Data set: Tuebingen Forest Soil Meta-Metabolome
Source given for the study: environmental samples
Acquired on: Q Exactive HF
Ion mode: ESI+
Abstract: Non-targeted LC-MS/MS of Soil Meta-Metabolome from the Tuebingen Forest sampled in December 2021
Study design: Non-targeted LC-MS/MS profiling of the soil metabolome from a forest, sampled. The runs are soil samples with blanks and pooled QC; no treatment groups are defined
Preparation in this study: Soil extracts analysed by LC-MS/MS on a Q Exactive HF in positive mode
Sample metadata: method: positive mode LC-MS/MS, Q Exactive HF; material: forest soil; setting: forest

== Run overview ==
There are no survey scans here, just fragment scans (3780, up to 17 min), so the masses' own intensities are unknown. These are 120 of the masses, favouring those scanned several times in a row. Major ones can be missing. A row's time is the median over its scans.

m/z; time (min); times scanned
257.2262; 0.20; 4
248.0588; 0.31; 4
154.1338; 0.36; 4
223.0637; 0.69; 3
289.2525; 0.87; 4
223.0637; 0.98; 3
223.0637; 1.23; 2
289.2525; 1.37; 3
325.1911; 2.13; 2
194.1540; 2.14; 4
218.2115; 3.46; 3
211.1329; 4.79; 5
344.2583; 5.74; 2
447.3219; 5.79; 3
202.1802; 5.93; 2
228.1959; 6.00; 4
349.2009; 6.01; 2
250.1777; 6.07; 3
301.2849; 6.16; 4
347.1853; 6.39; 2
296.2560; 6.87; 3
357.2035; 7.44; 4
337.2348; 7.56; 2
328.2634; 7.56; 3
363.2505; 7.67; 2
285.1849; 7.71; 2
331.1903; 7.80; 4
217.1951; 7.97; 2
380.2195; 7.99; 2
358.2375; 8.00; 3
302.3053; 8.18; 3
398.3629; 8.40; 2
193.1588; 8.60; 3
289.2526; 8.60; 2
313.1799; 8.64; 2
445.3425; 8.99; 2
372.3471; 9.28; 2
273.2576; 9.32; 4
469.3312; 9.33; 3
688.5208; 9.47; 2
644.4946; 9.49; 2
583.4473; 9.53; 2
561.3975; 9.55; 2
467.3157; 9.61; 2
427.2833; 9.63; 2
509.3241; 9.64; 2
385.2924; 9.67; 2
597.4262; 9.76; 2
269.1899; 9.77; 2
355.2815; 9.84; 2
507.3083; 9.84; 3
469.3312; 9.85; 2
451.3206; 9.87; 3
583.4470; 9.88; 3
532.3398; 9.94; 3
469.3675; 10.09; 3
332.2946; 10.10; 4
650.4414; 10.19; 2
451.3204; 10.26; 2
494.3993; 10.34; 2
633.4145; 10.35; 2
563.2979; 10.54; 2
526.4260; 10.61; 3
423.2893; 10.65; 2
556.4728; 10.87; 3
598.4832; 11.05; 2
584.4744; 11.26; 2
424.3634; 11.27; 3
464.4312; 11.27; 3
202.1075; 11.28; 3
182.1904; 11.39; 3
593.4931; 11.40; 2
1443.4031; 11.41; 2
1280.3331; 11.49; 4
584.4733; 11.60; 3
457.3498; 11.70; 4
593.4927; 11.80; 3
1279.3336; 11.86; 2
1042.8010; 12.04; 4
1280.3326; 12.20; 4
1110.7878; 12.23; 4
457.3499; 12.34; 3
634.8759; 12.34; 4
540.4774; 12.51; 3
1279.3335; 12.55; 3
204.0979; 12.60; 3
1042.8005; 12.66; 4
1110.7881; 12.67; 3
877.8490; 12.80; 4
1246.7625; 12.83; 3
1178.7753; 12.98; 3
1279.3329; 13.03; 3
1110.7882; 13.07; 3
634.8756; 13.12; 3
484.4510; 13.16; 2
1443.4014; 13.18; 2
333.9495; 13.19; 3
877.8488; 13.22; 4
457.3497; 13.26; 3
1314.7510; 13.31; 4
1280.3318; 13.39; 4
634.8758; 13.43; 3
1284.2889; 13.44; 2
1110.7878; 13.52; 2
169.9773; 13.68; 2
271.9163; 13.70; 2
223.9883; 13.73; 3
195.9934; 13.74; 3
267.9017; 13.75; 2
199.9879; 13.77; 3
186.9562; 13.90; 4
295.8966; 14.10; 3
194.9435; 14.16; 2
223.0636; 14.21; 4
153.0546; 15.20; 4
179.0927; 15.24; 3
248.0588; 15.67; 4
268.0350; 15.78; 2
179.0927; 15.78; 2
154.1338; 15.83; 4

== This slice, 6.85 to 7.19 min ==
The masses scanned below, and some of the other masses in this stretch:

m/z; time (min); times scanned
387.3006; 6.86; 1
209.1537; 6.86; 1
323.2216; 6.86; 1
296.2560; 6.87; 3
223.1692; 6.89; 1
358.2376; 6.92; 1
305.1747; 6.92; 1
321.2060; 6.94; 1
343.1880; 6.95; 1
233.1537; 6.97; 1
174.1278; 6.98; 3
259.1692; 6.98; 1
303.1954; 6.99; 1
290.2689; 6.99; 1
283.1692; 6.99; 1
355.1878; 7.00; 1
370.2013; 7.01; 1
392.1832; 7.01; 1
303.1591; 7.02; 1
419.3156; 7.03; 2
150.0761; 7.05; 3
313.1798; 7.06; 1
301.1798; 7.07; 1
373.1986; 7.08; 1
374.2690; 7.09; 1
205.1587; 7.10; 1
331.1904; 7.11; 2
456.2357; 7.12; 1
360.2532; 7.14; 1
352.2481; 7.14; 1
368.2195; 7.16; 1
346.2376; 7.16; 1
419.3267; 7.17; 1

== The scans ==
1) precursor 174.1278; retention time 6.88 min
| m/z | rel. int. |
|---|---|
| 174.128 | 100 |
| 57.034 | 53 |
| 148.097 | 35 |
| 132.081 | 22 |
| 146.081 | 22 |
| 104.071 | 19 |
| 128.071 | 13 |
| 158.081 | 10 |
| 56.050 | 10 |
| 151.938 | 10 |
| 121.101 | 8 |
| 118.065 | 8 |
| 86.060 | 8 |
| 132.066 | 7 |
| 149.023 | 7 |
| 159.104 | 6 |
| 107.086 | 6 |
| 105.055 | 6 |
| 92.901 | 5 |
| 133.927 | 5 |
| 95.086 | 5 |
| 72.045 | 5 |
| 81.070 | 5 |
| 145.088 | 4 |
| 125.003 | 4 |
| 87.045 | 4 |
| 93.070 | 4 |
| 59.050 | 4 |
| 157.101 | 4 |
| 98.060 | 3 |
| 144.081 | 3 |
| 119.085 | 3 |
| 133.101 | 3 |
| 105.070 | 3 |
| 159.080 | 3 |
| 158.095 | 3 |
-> Best ion formula, uncertain: C12H16N+.

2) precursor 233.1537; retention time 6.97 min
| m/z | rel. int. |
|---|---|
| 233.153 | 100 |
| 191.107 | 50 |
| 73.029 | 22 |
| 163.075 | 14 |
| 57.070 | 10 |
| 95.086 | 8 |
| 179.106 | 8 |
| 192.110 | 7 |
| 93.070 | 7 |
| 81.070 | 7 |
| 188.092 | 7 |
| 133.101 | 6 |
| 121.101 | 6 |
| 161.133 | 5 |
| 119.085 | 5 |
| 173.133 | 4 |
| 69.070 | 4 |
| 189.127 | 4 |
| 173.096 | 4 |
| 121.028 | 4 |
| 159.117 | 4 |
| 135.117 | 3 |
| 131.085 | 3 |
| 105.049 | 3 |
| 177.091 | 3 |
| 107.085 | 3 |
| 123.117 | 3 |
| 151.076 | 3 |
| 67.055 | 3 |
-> Ion C15H21O2+, likely [M+H]+ of C15H20O2; structure open. Confidence 0.76.
Peak formulas, by exact mass:
233.153: precursor
191.107: C12H15O2+ (loss of C3H6)
189.127: C13H17O+ (loss of C2H4O)
179.106: C11H15O2+ (loss of C4H6)
177.091: C11H13O2+ (loss of C4H8)
173.133: C13H17+ (loss of C2H4O2)
173.096: C12H13O+ (loss of C3H8O)
163.075: C10H11O2+ (loss of C5H10)
161.133: C12H17+ (loss of C3H4O2)
159.117: C12H15+ (loss of C3H6O2)
151.076: C9H11O2+ (loss of C6H10)
135.117: C10H15+ (loss of C5H6O2)
131.085: C10H11+
123.117: C9H15+
121.028: C7H5O2+
119.085: C9H11+
107.085: C8H11+
95.086: C7H11+
93.070: C7H9+
81.070: C6H9+
73.029: C3H5O2+
69.070: C5H9+
67.055: C5H7+
57.070: C4H9+

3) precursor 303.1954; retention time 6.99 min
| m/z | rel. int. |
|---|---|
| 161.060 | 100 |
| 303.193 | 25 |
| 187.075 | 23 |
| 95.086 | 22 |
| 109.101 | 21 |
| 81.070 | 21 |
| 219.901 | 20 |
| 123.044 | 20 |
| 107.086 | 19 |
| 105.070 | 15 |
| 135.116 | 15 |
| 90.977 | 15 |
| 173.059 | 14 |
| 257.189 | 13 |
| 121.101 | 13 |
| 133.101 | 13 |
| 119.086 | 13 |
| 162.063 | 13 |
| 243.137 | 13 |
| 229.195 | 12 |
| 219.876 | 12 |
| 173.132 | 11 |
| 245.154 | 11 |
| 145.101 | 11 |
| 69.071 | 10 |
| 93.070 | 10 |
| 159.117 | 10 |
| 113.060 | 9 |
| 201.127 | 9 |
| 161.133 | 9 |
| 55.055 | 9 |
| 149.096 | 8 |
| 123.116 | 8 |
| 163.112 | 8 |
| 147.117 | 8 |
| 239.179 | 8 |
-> Ion C19H27O3+, likely [M+H]+ of C19H26O3; structure open. A better scan would help confirm this. Confidence 0.78.
Peak formulas, by exact mass:
303.193: precursor
257.189: C18H25O+ (loss of CH2O2)
245.154: C16H21O2+ (loss of C3H6O)
243.137: C16H19O2+ (loss of C3H8O)
229.195: C17H25+ (loss of C2H2O3)
201.127: C14H17O+
187.075: C12H11O2+
173.132: C13H17+
173.059: C11H9O2+
163.112: C11H15O+
161.133: C12H17+
161.060: C10H9O2+
159.117: C12H15+
149.096: C10H13O+
147.117: C11H15+
145.101: C11H13+
135.116: C10H15+
123.116: C9H15+
123.044: C7H7O2+
119.086: C9H11+
113.060: C6H9O2+
109.101: C8H13+
107.086: C8H11+
105.070: C8H9+
95.086: C7H11+
93.070: C7H9+
81.070: C6H9+
69.071: C5H9+
55.055: C4H7+

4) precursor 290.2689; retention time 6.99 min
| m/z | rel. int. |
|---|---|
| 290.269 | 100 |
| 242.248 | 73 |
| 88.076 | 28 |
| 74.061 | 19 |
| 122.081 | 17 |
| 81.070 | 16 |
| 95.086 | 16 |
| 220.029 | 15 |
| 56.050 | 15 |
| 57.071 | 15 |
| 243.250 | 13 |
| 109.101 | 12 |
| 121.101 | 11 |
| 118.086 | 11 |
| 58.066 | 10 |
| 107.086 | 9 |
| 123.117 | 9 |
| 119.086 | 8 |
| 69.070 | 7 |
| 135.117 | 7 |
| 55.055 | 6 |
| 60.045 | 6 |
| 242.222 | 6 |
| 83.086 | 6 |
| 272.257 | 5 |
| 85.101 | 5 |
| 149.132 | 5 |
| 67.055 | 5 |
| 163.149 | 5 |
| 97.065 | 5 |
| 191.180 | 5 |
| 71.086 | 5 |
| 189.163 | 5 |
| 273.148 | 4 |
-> Ion C16H36NO3+, likely [M+H]+ of C16H35NO3; structure open. Confidence 0.84. Likely class: Organonitrogen compounds.
Peak formulas, by exact mass:
290.269: precursor
242.248: C15H32NO+ (loss of CH4O2)
191.180: C14H23+
149.132: C11H17+
135.117: C10H15+
123.117: C9H15+
122.081: C4H12NO3+
119.086: C9H11+
118.086: C5H12NO2+
109.101: C8H13+
107.086: C8H11+
97.065: C6H9O+
95.086: C7H11+
88.076: C4H10NO+
85.101: C6H13+
83.086: C6H11+
81.070: C6H9+
74.061: C3H8NO+
71.086: C5H11+
69.070: C5H9+
67.055: C5H7+
60.045: C2H6NO+
58.066: C3H8N+
57.071: C4H9+
56.050: C3H6N+
55.055: C4H7+
Chance of each structure for C16H35NO3 [M+H]+:
0.49 N,N-bis(2-hydroxyethyl)dodecan-1-amine oxide, CCCCCCCCCCCC[N+]([O-])(CCO)CCO
0.51 other

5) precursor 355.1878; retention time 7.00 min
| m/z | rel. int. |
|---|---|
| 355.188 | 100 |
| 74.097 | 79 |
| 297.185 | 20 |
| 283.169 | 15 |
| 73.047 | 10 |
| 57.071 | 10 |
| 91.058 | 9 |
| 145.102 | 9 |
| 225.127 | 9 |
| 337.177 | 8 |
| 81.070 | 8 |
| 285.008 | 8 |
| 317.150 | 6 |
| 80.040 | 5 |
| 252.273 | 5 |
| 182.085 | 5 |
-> The ion is C20H28NaO4+. A better scan would help confirm this.

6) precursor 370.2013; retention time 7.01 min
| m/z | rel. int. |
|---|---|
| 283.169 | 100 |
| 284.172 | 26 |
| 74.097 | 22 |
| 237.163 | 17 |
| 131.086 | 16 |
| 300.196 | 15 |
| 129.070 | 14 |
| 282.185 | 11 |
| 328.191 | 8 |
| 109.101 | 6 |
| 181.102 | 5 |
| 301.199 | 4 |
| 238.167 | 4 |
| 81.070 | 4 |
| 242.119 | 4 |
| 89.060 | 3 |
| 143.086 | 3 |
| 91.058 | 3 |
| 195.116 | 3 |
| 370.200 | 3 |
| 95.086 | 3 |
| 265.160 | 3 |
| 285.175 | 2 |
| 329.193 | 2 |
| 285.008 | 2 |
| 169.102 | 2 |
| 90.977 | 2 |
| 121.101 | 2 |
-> Best ion formula, uncertain: C22H28NO4+. Confidence 0.83.
Peak formulas, by exact mass:
370.200: precursor
328.191: C20H26NO3+ (loss of C2H2O)
300.196: C19H26NO2+ (loss of C3H2O2)
283.169: C19H23O2+ (loss of C3H5NO2)
282.185: C19H24NO+ (loss of C3H4O3)
237.163: C18H21+
181.102: C14H13+
131.086: C10H11+
129.070: C10H9+
109.101: C8H13+
74.097: C4H12N+

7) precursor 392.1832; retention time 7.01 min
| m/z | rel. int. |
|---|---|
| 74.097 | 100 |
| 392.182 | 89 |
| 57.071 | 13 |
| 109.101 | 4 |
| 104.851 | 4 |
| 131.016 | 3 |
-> Best ion formula, uncertain: C22H27NNaO4+. This ion alone may not settle the call. Confidence 0.81.
Peak formulas, by exact mass:
392.182: precursor
109.101: C8H13+
74.097: C4H12N+
57.071: C4H9+

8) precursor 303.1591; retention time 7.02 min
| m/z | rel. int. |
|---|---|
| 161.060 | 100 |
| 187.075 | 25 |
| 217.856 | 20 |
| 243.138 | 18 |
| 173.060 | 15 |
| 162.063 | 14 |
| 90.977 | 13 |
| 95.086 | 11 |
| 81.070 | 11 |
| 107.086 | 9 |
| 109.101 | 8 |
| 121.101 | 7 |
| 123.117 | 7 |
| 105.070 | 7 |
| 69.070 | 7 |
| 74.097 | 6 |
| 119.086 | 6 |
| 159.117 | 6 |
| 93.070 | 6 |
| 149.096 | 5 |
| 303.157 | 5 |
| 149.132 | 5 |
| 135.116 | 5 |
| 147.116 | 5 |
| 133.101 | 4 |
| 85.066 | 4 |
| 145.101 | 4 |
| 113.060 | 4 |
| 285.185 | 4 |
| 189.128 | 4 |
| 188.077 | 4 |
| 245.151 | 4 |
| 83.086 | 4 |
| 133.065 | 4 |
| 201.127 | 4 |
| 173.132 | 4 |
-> Ion C18H23O4+, likely [M+H]+ of C18H22O4; structure open. Confidence 0.73.
Peak formulas, by exact mass:
303.157: precursor
243.138: C16H19O2+ (loss of C2H4O2)
187.075: C12H11O2+
173.060: C11H9O2+
161.060: C10H9O2+
159.117: C12H15+
149.132: C11H17+
149.096: C10H13O+
145.101: C11H13+
135.116: C10H15+
123.117: C9H15+
119.086: C9H11+
109.101: C8H13+
107.086: C8H11+
105.070: C8H9+
95.086: C7H11+
93.070: C7H9+
85.066: C5H9O+
81.070: C6H9+
69.070: C5H9+
Chance of each structure for C18H22O4 [M+H]+:
0.10 COC(=O)C1(C)CCCC2(C)c3ccc(O)cc3C(=O)CC12
0.08 COC(=O)C1(C)CCCC2(C)c3cc(O)c(O)cc3C=CC12
0.03 COC(=O)C1(C)CCCC2(C)c3cc(O)ccc3C(=O)CC12 (in silico)
0.79 other

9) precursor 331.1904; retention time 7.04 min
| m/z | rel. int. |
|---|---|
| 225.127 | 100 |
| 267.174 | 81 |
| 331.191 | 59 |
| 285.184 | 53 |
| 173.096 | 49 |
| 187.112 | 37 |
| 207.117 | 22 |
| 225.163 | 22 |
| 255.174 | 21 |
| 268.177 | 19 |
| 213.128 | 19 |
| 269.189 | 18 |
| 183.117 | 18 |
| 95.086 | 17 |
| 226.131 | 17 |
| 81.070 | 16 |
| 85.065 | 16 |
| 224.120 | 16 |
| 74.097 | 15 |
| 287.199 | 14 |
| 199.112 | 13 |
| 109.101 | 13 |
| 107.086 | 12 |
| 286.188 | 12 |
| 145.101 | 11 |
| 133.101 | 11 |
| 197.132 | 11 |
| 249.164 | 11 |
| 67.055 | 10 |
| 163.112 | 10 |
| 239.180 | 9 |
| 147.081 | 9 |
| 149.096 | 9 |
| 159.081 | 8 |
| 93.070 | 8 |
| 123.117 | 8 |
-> Ion C20H27O4+, likely [M+H]+ of C20H26O4; structure open. Confidence 0.79.
Peak formulas, by exact mass:
331.191: precursor
285.184: C19H25O2+ (loss of CH2O2)
269.189: C19H25O+ (loss of CH2O3)
267.174: C19H23O+ (loss of CH2O2 + H2O)
255.174: C18H23O+ (loss of C2H4O3)
249.164: C19H21+
239.180: C18H23+ (loss of C2H4O4)
225.163: C17H21+
225.127: C16H17O+
224.120: C16H16O+•
213.128: C15H17O+
199.112: C14H15O+
197.132: C15H17+
187.112: C13H15O+
183.117: C14H15+
173.096: C12H13O+
163.112: C11H15O+
159.081: C11H11O+
149.096: C10H13O+
147.081: C10H11O+
145.101: C11H13+
123.117: C9H15+
109.101: C8H13+
107.086: C8H11+
95.086: C7H11+
93.070: C7H9+
85.065: C5H9O+
81.070: C6H9+
67.055: C5H7+

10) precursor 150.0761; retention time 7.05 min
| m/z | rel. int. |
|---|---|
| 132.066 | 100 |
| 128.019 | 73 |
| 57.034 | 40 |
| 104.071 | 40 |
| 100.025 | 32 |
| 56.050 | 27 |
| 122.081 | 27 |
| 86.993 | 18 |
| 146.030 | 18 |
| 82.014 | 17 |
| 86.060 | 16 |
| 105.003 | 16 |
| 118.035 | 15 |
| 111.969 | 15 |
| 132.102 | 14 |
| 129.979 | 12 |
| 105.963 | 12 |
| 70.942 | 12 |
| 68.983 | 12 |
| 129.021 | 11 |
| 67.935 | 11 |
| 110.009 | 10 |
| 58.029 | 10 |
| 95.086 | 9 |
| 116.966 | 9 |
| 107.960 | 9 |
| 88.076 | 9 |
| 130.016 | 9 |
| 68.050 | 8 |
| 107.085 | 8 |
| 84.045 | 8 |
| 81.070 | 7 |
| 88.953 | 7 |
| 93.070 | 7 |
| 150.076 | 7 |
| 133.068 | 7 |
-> Ion C5H12NO4+, likely [M+H]+ of C5H11NO4; structure open.

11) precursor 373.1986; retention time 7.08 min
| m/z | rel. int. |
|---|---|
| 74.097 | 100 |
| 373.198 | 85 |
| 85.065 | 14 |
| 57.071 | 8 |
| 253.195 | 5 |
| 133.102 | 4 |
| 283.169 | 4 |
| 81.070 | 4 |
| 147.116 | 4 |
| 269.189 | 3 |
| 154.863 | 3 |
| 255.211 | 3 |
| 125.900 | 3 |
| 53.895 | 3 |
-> The ion is C20H30NaO5+. A better scan would help confirm this. Some main peaks are unassigned, so the spectrum may be mixed.

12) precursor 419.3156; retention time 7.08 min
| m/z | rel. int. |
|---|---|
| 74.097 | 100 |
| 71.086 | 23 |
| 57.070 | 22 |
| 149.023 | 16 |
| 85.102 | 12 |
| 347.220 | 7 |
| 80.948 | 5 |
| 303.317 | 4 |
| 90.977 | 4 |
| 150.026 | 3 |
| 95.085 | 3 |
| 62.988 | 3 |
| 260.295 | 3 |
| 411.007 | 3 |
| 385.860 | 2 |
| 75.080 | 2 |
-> Ion C26H43O4+, likely [M+H]+ of C26H42O4; structure open. Some main peaks are unassigned, so the spectrum may be mixed.

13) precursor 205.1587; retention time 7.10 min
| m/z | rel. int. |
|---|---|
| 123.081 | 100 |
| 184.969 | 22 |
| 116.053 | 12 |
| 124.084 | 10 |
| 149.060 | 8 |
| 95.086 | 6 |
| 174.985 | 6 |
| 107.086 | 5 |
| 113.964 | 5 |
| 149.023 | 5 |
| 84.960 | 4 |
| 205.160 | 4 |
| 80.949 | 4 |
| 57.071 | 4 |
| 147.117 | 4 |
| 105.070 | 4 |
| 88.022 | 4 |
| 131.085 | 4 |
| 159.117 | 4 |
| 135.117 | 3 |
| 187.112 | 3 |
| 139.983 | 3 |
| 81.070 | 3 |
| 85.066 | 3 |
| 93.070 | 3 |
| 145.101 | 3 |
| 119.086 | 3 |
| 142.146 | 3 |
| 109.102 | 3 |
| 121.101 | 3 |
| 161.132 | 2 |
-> The ion is C14H21O+. Confidence 0.99.
Peak formulas, by exact mass:
205.160: precursor
123.081: C8H11O+ (loss of C6H10)
107.086: C8H11+ (loss of C6H10O)
95.086: C7H11+

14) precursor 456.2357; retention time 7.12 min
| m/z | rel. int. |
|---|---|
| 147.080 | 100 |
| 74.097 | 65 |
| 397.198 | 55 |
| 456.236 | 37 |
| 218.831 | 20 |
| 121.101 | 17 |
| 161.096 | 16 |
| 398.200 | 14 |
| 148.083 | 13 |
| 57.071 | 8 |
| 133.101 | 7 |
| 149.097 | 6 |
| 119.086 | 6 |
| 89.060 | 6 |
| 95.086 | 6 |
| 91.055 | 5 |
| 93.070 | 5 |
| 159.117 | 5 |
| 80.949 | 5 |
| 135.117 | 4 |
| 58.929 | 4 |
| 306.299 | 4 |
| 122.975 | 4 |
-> Best ion formula, uncertain: C24H35NNaO6+. This ion alone may not settle the call. Confidence 0.64.
Peak formulas, by exact mass:
456.236: precursor
397.198: C22H30NaO5+ (loss of C2H5NO)
161.096: C11H13O+
159.117: C12H15+
149.097: C10H13O+
147.080: C10H11O+
135.117: C10H15+
119.086: C9H11+
95.086: C7H11+
93.070: C7H9+
91.055: C7H7+
74.097: C4H12N+
57.071: C4H9+

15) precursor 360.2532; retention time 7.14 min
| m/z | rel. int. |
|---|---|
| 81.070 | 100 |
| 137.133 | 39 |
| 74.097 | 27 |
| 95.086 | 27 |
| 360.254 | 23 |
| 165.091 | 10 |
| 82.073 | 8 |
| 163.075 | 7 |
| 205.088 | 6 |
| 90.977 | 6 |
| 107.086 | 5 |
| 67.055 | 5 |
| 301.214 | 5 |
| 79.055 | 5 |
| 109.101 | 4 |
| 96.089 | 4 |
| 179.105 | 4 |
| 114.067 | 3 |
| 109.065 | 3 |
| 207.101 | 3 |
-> The ion is C22H34NO3+. Confidence 0.99.
Peak formulas, by exact mass:
360.254: precursor
165.091: C10H13O2+
163.075: C10H11O2+
137.133: C10H17+
109.101: C8H13+
107.086: C8H11+
95.086: C7H11+
81.070: C6H9+
79.055: C6H7+
67.055: C5H7+

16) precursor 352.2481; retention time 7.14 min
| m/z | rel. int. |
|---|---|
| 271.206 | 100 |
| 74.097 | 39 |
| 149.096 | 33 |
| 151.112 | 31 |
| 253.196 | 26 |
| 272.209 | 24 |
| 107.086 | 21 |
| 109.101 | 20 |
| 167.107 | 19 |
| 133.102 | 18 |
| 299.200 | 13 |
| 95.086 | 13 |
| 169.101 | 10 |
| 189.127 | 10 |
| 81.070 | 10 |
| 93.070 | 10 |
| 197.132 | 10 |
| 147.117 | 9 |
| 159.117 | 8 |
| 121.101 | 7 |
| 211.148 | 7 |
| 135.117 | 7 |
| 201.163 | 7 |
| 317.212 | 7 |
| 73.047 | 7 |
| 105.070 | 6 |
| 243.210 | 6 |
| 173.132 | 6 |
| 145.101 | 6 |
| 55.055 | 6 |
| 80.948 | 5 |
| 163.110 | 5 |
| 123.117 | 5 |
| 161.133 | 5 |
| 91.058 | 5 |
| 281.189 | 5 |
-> The ion is C20H34NO4+. Confidence 1.00.
Peak formulas, by exact mass:
317.212: C20H29O3+ (loss of H2O + NH3)
271.206: C19H27O+
253.196: C19H25+
201.163: C15H21+
189.127: C13H17O+
173.132: C13H17+
169.101: C13H13+
167.107: C10H15O2+
161.133: C12H17+
159.117: C12H15+
151.112: C10H15O+
149.096: C10H13O+
147.117: C11H15+
145.101: C11H13+
135.117: C10H15+
123.117: C9H15+
109.101: C8H13+
107.086: C8H11+
105.070: C8H9+
95.086: C7H11+
93.070: C7H9+
81.070: C6H9+
55.055: C4H7+

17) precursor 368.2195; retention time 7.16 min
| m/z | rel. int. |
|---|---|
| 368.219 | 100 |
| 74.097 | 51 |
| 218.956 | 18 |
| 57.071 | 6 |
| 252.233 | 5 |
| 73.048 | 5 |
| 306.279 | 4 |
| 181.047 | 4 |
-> The ion is C21H31NNaO3+. This ion alone may not settle the call. Confidence 0.93.
Peak formulas, by exact mass:
368.219: precursor
74.097: C4H12N+
57.071: C4H9+

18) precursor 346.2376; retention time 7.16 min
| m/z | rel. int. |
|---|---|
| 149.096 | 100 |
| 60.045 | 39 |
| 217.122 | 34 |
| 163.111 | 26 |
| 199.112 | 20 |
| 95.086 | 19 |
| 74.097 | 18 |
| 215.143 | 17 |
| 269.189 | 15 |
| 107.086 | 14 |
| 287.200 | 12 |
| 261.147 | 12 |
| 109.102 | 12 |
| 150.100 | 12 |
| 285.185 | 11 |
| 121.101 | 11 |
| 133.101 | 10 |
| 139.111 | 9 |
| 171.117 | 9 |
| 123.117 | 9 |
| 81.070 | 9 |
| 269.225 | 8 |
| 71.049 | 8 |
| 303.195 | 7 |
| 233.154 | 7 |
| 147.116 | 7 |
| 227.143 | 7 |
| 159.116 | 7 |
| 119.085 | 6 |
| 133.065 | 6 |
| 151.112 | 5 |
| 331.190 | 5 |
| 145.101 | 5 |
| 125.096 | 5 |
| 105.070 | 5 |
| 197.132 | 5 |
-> The ion is C21H32NO3+. Confidence 0.95.
Peak formulas, by exact mass:
303.195: C19H27O3+ (loss of C2H5N)
287.200: C19H27O2+ (loss of C2H5NO)
285.185: C19H25O2+ (loss of C2H7NO)
233.154: C15H21O2+
227.143: C16H19O+
217.122: C14H17O2+
215.143: C15H19O+
199.112: C14H15O+
197.132: C15H17+
171.117: C13H15+
163.111: C11H15O+
159.116: C12H15+
151.112: C10H15O+
149.096: C10H13O+
147.116: C11H15+
145.101: C11H13+
139.111: C9H15O+
133.065: C9H9O+
125.096: C8H13O+
123.117: C9H15+
119.085: C9H11+
109.102: C8H13+
107.086: C8H11+
105.070: C8H9+
95.086: C7H11+
81.070: C6H9+
74.097: C4H12N+
71.049: C4H7O+
60.045: C2H6NO+

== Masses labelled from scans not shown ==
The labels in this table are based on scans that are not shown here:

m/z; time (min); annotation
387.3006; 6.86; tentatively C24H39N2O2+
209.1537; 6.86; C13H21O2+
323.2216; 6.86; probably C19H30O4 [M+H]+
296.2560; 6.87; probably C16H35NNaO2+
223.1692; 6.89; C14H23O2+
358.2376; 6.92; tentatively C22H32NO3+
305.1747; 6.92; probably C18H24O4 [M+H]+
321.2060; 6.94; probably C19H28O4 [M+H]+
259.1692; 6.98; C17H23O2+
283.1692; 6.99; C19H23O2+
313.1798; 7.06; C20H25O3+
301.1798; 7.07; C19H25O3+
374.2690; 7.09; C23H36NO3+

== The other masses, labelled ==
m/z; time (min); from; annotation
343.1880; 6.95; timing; probably [M+Na]+ of the molecule that gives 321.2060 (C19H28O4)
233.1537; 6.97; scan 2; probably C15H20O2 [M+H]+
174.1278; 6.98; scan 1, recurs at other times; tentatively C12H16N+ (perhaps background, or a peak's tail)
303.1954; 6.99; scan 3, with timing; probably [M+H-H2O]+ of the molecule that gives 321.2060 (C19H28O4)
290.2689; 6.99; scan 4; probably C16H35NO3 [M+H]+
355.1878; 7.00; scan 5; probably C20H28NaO4+
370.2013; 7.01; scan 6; tentatively C22H28NO4+
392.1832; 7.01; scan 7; tentatively C22H27NNaO4+
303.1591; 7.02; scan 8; probably C18H22O4 [M+H]+
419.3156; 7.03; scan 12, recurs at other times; probably C26H42O4 [M+H]+ (the spectrum may be mixed) (perhaps background, or a peak's tail)
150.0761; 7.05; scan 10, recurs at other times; probably C5H11NO4 [M+H]+ (perhaps background, or a peak's tail)
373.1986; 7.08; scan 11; probably C20H30NaO5+ (the spectrum may be mixed)
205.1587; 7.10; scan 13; C14H21O+
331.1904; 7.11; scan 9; probably C20H26O4 [M+H]+
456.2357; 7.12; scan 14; tentatively C24H35NNaO6+
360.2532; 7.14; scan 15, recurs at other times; C22H34NO3+ (perhaps background, or a peak's tail)
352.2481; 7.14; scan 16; C20H34NO4+
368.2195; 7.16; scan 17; probably C21H31NNaO3+
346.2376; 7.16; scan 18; C21H32NO3+
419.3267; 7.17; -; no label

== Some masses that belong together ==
- At 6.94 min, 3 masses probably come from one molecule, C19H28O4: 321.2060 [M+H]+, 343.1880 [M+Na]+ and 303.1954 [M+H-H2O]+.